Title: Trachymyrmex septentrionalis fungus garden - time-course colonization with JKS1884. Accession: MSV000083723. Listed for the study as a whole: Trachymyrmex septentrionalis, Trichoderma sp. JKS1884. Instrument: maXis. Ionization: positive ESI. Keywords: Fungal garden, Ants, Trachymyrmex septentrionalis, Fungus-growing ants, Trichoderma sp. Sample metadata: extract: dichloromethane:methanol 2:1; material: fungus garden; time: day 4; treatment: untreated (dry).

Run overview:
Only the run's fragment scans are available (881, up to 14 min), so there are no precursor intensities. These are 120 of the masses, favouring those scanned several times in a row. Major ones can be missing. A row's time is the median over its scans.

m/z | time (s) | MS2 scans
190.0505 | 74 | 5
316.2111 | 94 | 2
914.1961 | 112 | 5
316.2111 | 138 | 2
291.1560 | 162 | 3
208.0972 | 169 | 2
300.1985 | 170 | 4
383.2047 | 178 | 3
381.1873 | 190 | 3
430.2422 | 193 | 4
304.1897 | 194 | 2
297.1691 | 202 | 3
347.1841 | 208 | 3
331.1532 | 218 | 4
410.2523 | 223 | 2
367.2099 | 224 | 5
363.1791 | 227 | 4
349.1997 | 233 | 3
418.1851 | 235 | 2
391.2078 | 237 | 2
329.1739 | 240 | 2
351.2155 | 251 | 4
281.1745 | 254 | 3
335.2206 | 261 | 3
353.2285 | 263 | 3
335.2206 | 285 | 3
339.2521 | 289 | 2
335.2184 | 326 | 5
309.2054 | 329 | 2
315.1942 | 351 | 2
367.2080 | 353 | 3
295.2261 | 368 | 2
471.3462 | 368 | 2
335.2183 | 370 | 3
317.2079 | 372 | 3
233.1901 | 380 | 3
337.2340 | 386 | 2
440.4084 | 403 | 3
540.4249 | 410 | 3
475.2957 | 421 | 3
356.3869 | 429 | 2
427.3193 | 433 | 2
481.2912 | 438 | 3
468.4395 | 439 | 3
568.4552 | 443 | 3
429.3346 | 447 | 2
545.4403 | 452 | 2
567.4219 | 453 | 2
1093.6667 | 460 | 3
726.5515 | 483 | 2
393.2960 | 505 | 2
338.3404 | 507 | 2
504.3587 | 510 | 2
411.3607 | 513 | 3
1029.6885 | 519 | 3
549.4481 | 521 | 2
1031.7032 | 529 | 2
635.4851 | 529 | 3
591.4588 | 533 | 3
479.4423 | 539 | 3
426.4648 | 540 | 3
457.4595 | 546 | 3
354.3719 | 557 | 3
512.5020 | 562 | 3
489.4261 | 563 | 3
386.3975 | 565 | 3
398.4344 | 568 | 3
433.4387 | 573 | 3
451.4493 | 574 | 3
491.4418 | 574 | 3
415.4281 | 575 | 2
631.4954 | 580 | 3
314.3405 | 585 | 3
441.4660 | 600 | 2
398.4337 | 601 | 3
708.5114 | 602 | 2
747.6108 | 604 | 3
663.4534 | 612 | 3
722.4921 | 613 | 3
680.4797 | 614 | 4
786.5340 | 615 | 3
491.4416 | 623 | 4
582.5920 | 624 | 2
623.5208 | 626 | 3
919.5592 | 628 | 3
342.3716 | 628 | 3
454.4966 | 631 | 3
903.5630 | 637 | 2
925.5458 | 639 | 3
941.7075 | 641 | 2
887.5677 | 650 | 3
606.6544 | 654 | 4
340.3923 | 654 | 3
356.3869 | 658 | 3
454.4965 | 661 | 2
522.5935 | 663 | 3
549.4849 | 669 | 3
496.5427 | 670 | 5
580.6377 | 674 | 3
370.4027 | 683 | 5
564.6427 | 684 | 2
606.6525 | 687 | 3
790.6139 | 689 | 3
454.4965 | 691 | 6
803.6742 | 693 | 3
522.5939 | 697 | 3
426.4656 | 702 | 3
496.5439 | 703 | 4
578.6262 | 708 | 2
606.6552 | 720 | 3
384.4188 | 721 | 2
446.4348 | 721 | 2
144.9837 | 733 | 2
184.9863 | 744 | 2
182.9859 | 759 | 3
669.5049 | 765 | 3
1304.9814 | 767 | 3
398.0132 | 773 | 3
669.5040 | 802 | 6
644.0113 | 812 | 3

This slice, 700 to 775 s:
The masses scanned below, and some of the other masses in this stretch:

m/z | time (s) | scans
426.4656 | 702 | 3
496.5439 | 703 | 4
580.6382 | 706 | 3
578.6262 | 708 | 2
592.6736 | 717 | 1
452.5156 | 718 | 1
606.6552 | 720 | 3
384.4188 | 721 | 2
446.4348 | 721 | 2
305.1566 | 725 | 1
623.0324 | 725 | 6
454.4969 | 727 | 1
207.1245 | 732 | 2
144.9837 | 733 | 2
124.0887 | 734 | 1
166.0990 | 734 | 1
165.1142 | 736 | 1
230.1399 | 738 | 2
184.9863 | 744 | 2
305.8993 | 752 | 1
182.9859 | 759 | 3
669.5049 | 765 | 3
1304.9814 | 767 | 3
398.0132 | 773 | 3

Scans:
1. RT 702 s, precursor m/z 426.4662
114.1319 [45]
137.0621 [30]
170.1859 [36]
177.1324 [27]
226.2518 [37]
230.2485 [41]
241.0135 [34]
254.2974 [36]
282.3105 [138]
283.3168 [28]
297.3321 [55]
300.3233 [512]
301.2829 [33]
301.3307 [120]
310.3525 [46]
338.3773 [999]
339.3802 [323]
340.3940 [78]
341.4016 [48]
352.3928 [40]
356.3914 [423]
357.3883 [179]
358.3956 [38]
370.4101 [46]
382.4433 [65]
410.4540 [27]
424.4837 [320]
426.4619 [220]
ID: Ion formula probably C28H60NO+. This scan alone may not settle the call.

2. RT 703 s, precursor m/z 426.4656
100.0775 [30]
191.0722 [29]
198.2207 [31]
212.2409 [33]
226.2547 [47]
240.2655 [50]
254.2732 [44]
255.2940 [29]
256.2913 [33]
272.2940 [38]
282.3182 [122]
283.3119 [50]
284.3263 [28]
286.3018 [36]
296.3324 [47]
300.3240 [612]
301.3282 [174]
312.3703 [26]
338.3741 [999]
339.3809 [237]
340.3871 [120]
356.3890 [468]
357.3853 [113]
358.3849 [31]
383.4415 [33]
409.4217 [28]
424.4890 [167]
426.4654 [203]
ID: Ion formula probably C28H60NO+. This scan alone may not settle the call. Some main peaks are unassigned, so the spectrum may be mixed.

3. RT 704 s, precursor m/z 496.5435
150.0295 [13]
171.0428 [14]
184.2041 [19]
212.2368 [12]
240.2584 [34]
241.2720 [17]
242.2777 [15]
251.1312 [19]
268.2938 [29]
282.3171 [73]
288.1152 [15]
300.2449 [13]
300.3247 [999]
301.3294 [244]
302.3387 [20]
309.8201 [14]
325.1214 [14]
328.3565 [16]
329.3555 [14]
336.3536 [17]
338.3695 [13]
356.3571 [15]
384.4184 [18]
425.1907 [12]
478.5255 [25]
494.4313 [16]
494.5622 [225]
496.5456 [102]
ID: Ion formula probably C33H70NO+. This scan alone may not settle the call.

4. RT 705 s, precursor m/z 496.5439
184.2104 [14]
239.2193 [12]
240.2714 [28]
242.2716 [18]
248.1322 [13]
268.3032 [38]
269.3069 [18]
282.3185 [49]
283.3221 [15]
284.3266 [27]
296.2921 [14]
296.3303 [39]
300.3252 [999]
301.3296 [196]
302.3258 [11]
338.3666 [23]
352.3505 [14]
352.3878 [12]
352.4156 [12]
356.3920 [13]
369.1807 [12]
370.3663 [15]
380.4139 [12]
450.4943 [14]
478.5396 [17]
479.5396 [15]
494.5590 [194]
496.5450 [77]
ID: Ion formula probably C33H70NO+. This scan alone may not settle the call.

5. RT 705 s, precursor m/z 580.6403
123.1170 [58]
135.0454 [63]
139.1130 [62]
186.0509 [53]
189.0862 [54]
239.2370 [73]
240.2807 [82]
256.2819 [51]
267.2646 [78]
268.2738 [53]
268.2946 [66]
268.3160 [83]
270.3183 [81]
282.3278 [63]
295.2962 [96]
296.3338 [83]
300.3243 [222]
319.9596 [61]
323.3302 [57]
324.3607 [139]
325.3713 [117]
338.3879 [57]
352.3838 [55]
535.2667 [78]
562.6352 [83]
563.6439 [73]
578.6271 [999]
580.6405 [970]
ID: Ion formula probably C39H82NO+. This scan alone may not settle the call.

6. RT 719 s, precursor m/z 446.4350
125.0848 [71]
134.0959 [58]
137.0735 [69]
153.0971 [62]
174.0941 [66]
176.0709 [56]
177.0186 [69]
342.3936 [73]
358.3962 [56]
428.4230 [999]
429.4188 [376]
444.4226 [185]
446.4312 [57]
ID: Ion formula probably C30H56NO+. This scan alone may not settle the call.

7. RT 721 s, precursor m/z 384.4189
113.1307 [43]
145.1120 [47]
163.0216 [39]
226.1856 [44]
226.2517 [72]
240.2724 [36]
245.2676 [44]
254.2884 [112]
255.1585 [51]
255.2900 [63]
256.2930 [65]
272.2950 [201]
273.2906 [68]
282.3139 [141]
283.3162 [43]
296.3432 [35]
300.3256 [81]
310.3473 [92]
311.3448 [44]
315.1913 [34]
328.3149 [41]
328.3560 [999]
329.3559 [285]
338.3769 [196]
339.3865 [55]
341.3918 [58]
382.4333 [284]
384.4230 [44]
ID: Composition C25H54NO+; not identified further. This scan alone may not settle the call.

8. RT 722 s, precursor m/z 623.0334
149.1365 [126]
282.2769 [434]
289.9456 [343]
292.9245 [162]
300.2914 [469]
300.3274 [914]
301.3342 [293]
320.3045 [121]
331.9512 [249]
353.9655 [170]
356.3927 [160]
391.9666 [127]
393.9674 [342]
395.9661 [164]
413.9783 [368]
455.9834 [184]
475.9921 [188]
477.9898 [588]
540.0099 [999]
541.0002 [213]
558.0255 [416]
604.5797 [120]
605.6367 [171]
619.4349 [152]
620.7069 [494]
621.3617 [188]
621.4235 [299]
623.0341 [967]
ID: No formula scored well. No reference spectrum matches.

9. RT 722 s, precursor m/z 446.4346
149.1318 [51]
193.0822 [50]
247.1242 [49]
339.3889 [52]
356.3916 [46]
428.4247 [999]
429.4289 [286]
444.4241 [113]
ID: Ion formula probably C30H56NO+. Estimated probability 0.85.
Ranked candidates for C30H55NO [M+H]+:
  14% 18-(2-isocyanoundecoxy)octadeca-6,9-diene, [C-]#[N+]C(CCCCCCCCC)COCCCCCCCCC=CCC=CCCCCC
  86% something else
Annotated peaks:
  356.3916: C23H50NO+ (loss of C7H6)
  428.4247: C30H54N+ (loss of H2O)

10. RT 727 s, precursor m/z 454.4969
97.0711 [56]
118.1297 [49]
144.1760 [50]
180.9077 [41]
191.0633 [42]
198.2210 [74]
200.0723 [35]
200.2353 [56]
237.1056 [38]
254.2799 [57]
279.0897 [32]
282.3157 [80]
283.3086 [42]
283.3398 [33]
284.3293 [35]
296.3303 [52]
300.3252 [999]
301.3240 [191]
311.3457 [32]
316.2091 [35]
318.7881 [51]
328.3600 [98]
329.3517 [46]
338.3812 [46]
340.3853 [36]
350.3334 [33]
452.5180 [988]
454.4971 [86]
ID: Ion formula probably C30H64NO+. This scan alone may not settle the call.

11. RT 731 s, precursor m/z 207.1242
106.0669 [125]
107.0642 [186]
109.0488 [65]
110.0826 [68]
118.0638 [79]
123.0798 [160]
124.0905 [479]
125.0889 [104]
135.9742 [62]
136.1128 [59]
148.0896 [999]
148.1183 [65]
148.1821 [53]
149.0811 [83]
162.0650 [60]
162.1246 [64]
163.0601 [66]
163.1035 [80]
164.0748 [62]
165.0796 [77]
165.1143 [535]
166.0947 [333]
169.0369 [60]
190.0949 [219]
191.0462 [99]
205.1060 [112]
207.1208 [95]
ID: Ion formula probably C10H15N4O+.

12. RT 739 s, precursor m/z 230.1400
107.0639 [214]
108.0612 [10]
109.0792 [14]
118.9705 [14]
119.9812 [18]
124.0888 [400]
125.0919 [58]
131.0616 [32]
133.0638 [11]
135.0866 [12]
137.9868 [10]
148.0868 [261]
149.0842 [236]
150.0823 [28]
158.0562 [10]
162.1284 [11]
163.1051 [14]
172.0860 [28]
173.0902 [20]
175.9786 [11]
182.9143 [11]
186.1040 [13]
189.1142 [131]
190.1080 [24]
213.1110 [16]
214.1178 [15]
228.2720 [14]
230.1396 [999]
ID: Composition C12H16N5+; not identified further. This scan alone may not settle the call.

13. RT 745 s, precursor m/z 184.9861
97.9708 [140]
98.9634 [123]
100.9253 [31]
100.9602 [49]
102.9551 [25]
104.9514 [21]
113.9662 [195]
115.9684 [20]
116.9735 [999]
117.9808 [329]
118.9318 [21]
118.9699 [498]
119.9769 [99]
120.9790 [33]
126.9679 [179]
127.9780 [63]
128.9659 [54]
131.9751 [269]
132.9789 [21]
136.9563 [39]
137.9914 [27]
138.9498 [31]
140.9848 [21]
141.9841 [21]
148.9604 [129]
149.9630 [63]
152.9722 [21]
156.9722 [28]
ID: Likely inorganic or metal-containing ion. Estimated probability 0.80.

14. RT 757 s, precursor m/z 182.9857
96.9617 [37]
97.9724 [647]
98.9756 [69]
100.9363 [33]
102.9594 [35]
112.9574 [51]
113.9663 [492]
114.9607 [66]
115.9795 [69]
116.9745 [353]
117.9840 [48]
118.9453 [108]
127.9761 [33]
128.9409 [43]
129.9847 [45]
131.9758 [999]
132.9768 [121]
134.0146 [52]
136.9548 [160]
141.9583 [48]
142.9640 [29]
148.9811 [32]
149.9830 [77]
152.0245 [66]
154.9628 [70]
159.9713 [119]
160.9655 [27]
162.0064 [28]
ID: Likely inorganic or metal-containing ion. Estimated probability 0.80.

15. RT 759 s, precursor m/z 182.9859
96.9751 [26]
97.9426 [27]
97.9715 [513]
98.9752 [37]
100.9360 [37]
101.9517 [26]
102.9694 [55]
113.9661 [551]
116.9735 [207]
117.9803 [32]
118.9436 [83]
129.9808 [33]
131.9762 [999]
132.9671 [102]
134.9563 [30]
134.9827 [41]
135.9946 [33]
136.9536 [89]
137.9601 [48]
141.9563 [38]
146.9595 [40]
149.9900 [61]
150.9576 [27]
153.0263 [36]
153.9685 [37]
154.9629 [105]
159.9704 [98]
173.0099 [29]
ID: Likely inorganic or metal-containing ion. Estimated probability 0.80.

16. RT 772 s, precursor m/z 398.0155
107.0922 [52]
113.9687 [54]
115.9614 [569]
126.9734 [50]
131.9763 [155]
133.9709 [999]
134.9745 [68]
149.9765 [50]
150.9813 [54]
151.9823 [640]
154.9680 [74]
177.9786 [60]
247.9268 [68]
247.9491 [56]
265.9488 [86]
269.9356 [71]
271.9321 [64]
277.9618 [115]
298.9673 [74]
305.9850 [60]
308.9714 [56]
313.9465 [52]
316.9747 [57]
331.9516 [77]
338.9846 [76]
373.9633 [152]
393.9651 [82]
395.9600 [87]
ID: Likely inorganic or metal-containing ion. Estimated probability 0.80.

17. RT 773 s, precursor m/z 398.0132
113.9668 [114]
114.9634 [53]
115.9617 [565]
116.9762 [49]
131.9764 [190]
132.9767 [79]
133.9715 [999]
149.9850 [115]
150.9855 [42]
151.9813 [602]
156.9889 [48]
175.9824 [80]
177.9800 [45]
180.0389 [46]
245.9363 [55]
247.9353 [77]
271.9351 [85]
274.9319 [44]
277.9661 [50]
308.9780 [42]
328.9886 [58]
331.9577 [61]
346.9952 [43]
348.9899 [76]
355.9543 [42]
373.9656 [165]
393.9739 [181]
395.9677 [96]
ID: Likely inorganic or metal-containing ion. Estimated probability 0.80.

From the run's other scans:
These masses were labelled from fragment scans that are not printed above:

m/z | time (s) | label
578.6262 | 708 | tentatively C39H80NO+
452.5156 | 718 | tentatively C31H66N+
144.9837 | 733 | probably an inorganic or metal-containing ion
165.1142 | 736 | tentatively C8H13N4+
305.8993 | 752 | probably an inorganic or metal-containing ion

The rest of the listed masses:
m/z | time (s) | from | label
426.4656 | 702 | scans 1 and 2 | tentatively C28H60NO+
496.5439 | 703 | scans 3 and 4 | tentatively C33H70NO+
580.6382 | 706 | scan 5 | tentatively C39H82NO+
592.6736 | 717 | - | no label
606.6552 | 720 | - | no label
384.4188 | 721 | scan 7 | probably C25H54NO+
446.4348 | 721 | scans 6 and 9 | tentatively C30H56NO+
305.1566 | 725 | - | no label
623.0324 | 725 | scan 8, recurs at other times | no label (perhaps background, or a peak's tail)
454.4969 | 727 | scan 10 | tentatively C30H64NO+
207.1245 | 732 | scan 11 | tentatively C10H15N4O+
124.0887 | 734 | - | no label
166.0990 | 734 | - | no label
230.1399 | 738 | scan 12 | probably C12H16N5+
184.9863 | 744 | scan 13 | probably an inorganic or metal-containing ion
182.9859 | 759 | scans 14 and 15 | probably an inorganic or metal-containing ion
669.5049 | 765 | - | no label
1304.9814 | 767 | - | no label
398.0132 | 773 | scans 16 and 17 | probably an inorganic or metal-containing ion